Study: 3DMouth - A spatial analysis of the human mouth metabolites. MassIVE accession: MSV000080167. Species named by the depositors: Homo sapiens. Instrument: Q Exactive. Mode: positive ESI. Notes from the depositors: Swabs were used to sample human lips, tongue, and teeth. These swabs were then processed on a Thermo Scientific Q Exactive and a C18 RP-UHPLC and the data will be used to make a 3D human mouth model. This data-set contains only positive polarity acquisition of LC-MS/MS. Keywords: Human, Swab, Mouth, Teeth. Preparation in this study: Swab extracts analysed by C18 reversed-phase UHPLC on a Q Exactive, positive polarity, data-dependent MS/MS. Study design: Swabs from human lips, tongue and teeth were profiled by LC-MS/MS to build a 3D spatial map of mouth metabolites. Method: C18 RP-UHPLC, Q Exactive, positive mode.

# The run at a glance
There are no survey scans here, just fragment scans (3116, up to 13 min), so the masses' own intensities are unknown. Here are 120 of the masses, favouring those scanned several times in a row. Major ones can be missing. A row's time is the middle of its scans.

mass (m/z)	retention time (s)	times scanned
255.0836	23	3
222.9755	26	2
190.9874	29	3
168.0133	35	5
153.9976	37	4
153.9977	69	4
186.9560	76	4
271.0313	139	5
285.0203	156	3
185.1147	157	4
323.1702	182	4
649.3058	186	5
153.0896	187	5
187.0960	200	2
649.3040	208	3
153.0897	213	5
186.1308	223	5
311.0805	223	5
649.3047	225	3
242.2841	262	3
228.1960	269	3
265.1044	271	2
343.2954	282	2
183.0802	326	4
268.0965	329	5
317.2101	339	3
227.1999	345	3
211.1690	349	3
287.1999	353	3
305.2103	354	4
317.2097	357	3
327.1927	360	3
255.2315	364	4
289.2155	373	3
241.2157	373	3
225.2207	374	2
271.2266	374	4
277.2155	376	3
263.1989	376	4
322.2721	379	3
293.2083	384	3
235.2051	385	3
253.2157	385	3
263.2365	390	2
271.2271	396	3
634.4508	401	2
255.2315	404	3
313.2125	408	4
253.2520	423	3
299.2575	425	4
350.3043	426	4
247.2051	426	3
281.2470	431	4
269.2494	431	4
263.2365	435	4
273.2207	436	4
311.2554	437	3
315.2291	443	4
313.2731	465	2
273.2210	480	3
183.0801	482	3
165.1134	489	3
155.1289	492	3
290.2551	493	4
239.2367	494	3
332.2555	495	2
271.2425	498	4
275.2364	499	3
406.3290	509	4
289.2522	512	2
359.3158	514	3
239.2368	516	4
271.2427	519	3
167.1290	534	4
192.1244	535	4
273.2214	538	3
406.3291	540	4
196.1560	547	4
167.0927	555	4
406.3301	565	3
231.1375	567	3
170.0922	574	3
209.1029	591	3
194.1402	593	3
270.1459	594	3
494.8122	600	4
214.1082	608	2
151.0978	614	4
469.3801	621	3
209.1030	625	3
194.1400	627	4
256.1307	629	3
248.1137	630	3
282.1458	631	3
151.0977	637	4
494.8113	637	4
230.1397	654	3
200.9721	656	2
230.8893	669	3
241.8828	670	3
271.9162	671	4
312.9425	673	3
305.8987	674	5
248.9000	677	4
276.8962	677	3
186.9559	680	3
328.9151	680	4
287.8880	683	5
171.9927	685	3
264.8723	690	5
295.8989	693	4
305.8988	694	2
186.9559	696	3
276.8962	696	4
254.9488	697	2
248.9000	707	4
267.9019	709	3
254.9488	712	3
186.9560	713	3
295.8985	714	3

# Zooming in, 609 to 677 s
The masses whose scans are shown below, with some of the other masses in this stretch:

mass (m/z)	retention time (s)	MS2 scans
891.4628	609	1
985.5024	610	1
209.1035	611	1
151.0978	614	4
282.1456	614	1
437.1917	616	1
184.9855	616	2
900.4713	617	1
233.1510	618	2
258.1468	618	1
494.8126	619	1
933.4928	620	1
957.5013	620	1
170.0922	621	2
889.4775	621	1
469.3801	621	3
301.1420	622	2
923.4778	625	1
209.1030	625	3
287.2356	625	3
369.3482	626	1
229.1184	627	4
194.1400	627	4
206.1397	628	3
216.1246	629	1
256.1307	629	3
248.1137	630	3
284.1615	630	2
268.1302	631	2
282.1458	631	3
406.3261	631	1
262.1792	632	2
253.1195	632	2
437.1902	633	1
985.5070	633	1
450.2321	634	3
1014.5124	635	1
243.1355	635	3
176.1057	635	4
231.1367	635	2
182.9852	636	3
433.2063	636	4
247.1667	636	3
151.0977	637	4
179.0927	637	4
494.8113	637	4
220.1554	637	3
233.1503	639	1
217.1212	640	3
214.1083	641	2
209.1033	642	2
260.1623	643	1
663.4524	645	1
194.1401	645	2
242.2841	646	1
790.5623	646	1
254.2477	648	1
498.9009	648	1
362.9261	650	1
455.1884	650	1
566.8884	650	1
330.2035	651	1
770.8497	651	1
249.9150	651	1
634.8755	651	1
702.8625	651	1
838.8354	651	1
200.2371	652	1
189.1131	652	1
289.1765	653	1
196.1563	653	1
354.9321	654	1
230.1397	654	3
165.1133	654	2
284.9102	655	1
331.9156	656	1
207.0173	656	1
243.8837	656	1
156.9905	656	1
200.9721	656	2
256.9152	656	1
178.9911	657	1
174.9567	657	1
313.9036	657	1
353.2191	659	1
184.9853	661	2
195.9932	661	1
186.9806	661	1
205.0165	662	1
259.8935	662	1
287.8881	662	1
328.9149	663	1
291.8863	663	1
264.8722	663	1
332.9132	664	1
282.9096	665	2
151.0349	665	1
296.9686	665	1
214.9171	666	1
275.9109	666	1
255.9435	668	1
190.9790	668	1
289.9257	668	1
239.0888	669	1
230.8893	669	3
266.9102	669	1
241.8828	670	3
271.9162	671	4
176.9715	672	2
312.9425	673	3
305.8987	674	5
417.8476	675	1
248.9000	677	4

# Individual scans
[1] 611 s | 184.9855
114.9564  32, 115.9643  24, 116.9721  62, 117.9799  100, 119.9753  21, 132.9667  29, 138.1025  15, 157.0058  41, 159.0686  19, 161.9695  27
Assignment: Likely inorganic or metal-containing ion.

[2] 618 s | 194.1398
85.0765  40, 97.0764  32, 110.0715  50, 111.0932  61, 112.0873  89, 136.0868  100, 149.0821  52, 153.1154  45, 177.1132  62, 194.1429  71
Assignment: Losses from the precursor: NH3 to 177.1132, C2H7N to 149.0821. Low-mass fragments fit 112.0873 C5H10N3+, 110.0715 C5H8N3+, 97.0764 C5H9N2+, 85.0765 C4H9N2+.

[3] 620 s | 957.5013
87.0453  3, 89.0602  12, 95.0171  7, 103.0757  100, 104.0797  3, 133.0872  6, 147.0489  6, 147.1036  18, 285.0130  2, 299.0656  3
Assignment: Low-mass fragments fit 133.0872 C6H13O3+, 103.0757 C5H11O2+, 89.0602 C4H9O2+.

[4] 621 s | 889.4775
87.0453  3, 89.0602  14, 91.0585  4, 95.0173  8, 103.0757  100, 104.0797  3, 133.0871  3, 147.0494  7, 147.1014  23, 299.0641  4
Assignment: Low-mass fragments fit 103.0757 C5H11O2+, 89.0602 C4H9O2+.

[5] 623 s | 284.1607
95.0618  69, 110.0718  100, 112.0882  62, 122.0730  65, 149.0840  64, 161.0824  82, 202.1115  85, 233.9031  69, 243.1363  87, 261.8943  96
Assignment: Low-mass fragments fit 110.0718 C5H8N3+.

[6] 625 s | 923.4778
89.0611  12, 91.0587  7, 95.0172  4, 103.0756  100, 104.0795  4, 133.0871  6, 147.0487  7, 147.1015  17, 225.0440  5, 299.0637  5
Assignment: Low-mass fragments fit 133.0871 C6H13O3+, 103.0756 C5H11O2+.

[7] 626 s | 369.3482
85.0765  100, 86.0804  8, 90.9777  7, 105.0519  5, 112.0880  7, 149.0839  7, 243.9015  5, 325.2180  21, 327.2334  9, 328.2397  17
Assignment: Candidate ion formulas, none certain: C22H45N2O2+, score 0.09. Low-mass fragments fit 85.0765 C4H9N2+.

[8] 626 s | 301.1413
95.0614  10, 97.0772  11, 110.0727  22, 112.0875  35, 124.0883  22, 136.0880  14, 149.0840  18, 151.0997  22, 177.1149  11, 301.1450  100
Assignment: Low-mass fragments fit 112.0875 C5H10N3+, 95.0614 C5H7N2+.

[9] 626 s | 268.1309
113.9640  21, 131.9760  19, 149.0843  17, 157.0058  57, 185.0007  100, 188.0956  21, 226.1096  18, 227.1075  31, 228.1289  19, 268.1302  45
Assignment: Reads as calcium adduct ion (CaC9H23N3O2Na+).

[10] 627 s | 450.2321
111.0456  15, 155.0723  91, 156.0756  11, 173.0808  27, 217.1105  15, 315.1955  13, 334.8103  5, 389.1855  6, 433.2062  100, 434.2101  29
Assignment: Ion formula probably C20H36NO10+. Another ion of the same compound would help confirm this.

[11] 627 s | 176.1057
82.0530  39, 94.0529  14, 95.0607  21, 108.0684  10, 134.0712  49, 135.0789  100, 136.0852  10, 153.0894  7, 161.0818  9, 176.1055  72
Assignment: Low-mass fragments fit 161.0818 C7H13O4+.

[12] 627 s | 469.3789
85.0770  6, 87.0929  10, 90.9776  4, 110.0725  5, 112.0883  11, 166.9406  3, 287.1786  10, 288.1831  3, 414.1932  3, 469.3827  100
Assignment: Ion formula probably C26H55NaO3P+. A better scan would help confirm this.

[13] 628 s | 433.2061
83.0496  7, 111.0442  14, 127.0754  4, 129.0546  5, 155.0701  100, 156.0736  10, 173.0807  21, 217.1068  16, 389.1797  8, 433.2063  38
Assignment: [2M+H]+ of C10H16O5; best candidate, uncertain: Lactone G (AA-DEG), O=C1CCCCC(=O)OCCOCCO1. Another ion of the same compound would help confirm this.
Peak assignments: 83.0496 = C5H7O+ | 111.0442 = C6H7O2+ | 127.0754 = C7H11O2+ | 129.0546 = C6H9O3+ | 155.0701 = C8H11O3+ | 173.0807 = C8H13O4+ | 433.2063 = precursor

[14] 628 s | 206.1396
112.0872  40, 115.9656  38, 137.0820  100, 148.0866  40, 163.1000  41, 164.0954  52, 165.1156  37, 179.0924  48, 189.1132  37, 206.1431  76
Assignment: Losses from the precursor: NH3 to 189.1132. Low-mass fragments fit 112.0872 C5H10N3+.

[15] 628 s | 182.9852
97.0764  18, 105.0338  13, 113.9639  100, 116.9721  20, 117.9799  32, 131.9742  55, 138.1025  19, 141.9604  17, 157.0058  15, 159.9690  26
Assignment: Likely inorganic or metal-containing ion.

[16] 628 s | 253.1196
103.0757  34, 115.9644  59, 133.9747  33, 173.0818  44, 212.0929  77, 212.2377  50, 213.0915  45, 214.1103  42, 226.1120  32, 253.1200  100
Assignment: Reads as calcium adduct ion (CaC9H22N2O2Na+).

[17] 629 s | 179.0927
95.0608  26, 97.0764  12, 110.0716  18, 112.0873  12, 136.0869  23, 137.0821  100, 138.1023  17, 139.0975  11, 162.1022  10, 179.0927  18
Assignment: Likely formula C8H10N4O ([M+H]+, ion C8H11N4O+).
Peak assignments: 95.0608 = C5H7N2+ | 97.0764 = C5H9N2+ | 110.0716 = C5H8N3+ | 112.0873 = C5H10N3+ | 136.0869 = C7H10N3+ | 137.0821 = C6H9N4+ | 179.0927 = precursor

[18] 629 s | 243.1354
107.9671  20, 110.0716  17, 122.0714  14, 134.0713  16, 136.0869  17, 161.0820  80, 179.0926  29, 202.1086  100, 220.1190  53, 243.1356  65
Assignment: Ion formula C12H15N6+; adduct and structure open. Another ion of the same compound would help confirm this.

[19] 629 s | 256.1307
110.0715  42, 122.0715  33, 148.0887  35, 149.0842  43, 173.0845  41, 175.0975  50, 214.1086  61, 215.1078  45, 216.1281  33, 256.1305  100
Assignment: Low-mass fragments fit 122.0715 C6H8N3+, 110.0715 C5H8N3+.

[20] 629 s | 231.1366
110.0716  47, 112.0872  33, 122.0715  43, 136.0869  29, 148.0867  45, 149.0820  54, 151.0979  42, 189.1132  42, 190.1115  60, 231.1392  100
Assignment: Low-mass fragments fit 122.0715 C6H8N3+, 112.0872 C5H10N3+, 110.0716 C5H8N3+.

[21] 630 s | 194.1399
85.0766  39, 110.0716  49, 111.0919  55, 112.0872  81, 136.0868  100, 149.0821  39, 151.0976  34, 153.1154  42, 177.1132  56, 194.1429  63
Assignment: Losses from the precursor: C2H7N to 149.0821. Low-mass fragments fit 151.0976 C6H15O4+, 112.0872 C5H10N3+, 111.0919 C6H11N2+, 110.0716 C5H8N3+, 85.0766 C4H9N2+.

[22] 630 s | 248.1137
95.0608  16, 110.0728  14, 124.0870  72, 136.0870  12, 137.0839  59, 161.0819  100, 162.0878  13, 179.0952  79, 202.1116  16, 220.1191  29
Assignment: Ion formula probably C11H14N5O2+.
Peak assignments: 95.0608 = C5H7N2+ | 124.0870 = C6H10N3+ | 136.0870 = C7H10N3+ | 137.0839 = C8H11NO+•

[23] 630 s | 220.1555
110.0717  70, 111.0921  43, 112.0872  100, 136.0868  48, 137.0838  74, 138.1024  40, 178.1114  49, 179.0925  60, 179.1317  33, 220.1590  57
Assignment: Low-mass fragments fit 112.0872 C5H10N3+, 111.0921 C6H11N2+, 110.0717 C5H8N3+.

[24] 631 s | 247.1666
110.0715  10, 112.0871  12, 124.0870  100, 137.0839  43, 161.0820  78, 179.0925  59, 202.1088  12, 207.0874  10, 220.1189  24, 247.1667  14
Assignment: Ion formula probably C12H19N6+. The call may need more than this one scan.
Peak assignments: 110.0715 = C5H8N3+ | 112.0871 = C5H10N3+ | 124.0870 = C6H10N3+ | 161.0820 = C8H9N4+ | 202.1088 = C10H12N5+ | 247.1667 = precursor

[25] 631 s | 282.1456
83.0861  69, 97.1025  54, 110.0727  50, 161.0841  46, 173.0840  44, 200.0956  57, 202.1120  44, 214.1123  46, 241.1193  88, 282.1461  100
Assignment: Low-mass fragments fit 83.0861 C6H11+.

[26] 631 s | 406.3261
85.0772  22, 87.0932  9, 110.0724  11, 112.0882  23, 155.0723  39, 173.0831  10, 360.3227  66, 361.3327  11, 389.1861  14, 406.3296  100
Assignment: Losses from the precursor: CH2O2 to 360.3227. Low-mass fragments fit 173.0831 C9H9N4+.

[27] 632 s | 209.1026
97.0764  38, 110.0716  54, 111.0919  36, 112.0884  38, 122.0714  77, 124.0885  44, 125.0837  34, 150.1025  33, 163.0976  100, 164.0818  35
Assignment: Ion formula probably C9H13N4O2+.
Peak assignments: 97.0764 = C5H9N2+ | 110.0716 = C5H8N3+ | 111.0919 = C6H11N2+ | 122.0714 = C6H8N3+ | 150.1025 = C8H12N3+ | 164.0818 = C8H10N3O+

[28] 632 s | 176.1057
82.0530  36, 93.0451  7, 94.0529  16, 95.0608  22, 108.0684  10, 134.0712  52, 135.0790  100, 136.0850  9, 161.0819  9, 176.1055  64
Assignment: Low-mass fragments fit 161.0819 C7H13O4+.

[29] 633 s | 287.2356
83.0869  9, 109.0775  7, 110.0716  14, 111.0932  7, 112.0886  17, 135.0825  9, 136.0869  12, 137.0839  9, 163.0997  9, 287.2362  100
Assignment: Not annotated.

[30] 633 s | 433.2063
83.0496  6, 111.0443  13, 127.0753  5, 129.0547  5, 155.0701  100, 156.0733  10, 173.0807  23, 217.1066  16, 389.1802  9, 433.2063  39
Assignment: [2M+H]+ of C10H16O5; best candidate, uncertain: Lactone G (AA-DEG), O=C1CCCCC(=O)OCCOCCO1. Another ion of the same compound would help confirm this.
Peak assignments: 83.0496 = C5H7O+ | 111.0443 = C6H7O2+ | 127.0753 = C7H11O2+ | 129.0547 = C6H9O3+ | 155.0701 = C8H11O3+ | 173.0807 = C8H13O4+ | 433.2063 = precursor

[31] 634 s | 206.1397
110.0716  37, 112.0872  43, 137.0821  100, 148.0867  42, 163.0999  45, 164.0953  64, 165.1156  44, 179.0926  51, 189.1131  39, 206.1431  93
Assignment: Losses from the precursor: NH3 to 189.1131. Low-mass fragments fit 112.0872 C5H10N3+, 110.0716 C5H8N3+.

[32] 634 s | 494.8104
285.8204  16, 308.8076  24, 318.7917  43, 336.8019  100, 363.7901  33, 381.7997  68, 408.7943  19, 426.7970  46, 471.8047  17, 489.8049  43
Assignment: Likely inorganic or metal-containing ion.

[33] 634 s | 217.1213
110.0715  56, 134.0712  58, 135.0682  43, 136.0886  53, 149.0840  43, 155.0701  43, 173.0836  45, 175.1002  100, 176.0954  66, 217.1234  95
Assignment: Low-mass fragments fit 110.0715 C5H8N3+.

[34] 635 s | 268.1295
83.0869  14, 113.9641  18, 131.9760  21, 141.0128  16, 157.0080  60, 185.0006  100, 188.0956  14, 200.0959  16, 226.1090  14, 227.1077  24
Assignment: Reads as calcium adduct ion (CaC9H23N3O2Na+).

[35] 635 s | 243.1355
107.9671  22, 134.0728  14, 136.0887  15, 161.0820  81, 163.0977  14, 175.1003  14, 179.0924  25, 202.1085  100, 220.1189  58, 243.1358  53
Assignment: Ion formula C12H15N6+; adduct and structure open. Another ion of the same compound would help confirm this.

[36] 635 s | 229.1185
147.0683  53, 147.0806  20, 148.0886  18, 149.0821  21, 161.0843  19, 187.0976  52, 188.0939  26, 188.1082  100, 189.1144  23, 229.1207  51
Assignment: Ion formula probably C11H13N6+. The call may need more than this one scan.

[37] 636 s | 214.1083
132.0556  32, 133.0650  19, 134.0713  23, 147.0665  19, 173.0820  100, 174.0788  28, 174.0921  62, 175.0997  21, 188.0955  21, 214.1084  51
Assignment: Ion formula C11H12N5+; adduct and structure open. A better scan would help confirm this.
Peak assignments: 132.0556 = C7H6N3+ | 133.0650 = C7H7N3+• | 134.0713 = C7H8N3+ | 147.0665 = C7H7N4+ | 173.0820 = C9H9N4+ | 174.0788 = C8H8N5+ | 214.1084 = precursor

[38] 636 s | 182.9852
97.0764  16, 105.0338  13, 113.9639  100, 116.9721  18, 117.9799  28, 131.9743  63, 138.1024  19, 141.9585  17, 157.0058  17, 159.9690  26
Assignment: Likely inorganic or metal-containing ion.

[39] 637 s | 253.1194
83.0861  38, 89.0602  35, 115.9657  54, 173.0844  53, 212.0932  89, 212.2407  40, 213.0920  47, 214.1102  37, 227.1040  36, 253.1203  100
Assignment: Reads as calcium adduct ion (CaC9H22N2O2Na+).

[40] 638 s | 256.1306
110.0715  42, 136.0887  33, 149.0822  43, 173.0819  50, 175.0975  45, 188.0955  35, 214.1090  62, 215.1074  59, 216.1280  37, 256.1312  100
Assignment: Low-mass fragments fit 173.0819 C8H13O4+, 110.0715 C5H8N3+.

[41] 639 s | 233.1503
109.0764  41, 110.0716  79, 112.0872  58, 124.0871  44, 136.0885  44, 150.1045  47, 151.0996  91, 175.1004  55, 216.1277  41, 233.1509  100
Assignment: Ion formula C11H17N6+; adduct and structure open. Another ion of the same compound would help confirm this.

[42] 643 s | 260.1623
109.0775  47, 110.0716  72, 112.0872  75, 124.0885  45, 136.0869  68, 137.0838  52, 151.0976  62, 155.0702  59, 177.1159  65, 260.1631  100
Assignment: Ion formula probably C12H18N7+. Another ion of the same compound would help confirm this.
Peak assignments: 109.0775 = C6H9N2+ | 110.0716 = C5H8N3+ | 112.0872 = C5H10N3+ | 136.0869 = C7H10N3+ | 137.0838 = C6H9N4+ | 151.0976 = C7H11N4+ | 260.1631 = precursor

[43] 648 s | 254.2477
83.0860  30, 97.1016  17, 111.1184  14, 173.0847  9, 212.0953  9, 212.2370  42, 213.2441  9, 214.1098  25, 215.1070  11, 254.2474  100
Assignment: Low-mass fragments fit 97.1016 C7H13+, 83.0860 C6H11+.

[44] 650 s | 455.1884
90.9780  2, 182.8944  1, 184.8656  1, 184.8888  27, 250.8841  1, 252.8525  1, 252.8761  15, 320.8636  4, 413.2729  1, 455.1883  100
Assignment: Ion formula C20H32NaO10+; adduct and structure open. Another ion of the same compound would help confirm this.

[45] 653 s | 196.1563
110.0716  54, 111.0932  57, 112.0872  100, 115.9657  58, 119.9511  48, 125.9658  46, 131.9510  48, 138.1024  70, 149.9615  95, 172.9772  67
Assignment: Ion formula probably C9H18N5+. Another ion of the same compound would help confirm this. Much of the strong signal is not assigned to this ion.

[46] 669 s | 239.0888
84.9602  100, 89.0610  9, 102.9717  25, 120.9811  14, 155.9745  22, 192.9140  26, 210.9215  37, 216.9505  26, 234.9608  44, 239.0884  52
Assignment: Likely inorganic or metal-containing ion.

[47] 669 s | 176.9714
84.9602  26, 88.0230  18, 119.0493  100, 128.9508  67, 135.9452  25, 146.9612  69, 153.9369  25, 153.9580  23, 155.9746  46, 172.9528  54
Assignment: Likely inorganic or metal-containing ion.

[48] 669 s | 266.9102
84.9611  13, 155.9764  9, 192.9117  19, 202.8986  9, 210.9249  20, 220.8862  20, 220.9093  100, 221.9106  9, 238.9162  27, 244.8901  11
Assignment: Likely inorganic or metal-containing ion.

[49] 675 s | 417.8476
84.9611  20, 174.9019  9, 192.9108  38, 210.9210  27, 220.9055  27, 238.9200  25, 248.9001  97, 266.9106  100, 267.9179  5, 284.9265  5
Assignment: Likely inorganic or metal-containing ion.

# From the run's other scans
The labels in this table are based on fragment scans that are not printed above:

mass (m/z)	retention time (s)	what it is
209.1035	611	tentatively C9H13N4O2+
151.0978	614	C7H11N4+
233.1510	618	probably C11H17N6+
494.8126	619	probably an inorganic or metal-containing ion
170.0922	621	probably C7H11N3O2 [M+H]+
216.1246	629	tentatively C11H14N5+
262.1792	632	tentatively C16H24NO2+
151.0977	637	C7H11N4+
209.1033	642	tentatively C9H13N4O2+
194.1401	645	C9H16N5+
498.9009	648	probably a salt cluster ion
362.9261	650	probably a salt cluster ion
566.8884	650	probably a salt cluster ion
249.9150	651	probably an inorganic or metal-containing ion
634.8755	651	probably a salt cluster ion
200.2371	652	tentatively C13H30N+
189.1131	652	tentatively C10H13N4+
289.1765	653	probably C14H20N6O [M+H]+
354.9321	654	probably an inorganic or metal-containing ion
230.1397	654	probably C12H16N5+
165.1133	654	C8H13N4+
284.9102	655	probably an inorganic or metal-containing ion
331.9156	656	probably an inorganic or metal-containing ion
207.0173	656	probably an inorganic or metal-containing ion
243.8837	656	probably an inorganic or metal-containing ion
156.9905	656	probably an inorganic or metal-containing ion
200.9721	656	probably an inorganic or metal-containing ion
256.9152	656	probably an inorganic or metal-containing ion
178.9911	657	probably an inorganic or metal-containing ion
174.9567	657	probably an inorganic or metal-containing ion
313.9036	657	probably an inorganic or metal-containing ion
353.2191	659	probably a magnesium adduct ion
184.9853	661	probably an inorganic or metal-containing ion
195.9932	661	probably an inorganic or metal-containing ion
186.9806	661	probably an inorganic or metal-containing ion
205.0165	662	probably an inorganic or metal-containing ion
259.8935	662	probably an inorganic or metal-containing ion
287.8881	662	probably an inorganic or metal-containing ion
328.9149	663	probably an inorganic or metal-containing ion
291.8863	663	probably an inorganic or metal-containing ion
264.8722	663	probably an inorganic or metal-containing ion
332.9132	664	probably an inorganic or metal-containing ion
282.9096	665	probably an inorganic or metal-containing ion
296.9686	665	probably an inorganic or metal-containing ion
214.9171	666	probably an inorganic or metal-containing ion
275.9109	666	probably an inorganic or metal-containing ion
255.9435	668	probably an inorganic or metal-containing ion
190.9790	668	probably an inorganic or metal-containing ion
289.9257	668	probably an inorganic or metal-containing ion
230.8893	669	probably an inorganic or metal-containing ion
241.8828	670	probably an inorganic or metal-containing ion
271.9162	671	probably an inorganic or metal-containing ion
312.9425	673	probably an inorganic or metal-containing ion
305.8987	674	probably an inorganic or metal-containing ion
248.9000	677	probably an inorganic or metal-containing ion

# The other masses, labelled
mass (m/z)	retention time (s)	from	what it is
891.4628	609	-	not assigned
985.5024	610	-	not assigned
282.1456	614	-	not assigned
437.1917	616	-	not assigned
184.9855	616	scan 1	probably an inorganic or metal-containing ion
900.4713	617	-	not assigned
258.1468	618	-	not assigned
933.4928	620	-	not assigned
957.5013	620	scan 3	not assigned
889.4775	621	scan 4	not assigned
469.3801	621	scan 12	tentatively C26H55NaO3P+
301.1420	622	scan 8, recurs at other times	not assigned (perhaps background, or a peak's tail)
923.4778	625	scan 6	not assigned
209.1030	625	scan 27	tentatively C9H13N4O2+
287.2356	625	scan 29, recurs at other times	not assigned (perhaps background, or a peak's tail)
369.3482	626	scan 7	not assigned
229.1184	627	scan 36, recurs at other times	tentatively C11H13N6+ (perhaps background, or a peak's tail)
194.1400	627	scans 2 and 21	not assigned
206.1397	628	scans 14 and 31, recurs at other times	not assigned (perhaps background, or a peak's tail)
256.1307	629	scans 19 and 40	not assigned
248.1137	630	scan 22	tentatively C11H14N5O2+
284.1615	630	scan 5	not assigned
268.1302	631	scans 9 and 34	probably a calcium adduct ion
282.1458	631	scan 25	not assigned
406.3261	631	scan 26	not assigned
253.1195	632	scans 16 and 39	probably a calcium adduct ion
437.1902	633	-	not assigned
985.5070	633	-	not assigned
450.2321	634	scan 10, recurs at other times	tentatively C20H36NO10+ (perhaps background, or a peak's tail)
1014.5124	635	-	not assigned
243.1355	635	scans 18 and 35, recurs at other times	probably C12H15N6+ (perhaps background, or a peak's tail)
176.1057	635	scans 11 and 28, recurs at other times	not assigned (perhaps background, or a peak's tail)
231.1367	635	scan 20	not assigned
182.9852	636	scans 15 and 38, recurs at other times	probably an inorganic or metal-containing ion (perhaps background, or a peak's tail)
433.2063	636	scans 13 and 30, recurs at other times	tentatively Lactone G (AA-DEG), C10H16O5 [2M+H]+, usually a lab contaminant (perhaps background, or a peak's tail)
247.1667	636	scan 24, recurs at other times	tentatively C12H19N6+ (perhaps background, or a peak's tail)
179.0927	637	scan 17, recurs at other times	probably C8H10N4O [M+H]+ (perhaps background, or a peak's tail)
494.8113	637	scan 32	probably an inorganic or metal-containing ion
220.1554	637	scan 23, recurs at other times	not assigned (perhaps background, or a peak's tail)
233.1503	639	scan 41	probably C11H17N6+
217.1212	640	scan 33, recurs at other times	not assigned (perhaps background, or a peak's tail)
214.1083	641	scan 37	probably C11H12N5+
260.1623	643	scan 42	tentatively C12H18N7+
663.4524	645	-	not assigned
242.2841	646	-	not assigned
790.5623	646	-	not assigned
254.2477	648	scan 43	not assigned
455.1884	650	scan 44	probably C20H32NaO10+
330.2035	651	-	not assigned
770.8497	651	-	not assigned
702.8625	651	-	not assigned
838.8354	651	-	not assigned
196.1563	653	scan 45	tentatively C9H18N5+ (the spectrum may be mixed)
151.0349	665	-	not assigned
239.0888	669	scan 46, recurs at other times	probably an inorganic or metal-containing ion (perhaps background, or a peak's tail)
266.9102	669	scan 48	probably an inorganic or metal-containing ion
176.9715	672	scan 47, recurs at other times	probably an inorganic or metal-containing ion (perhaps background, or a peak's tail)
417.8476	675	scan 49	probably an inorganic or metal-containing ion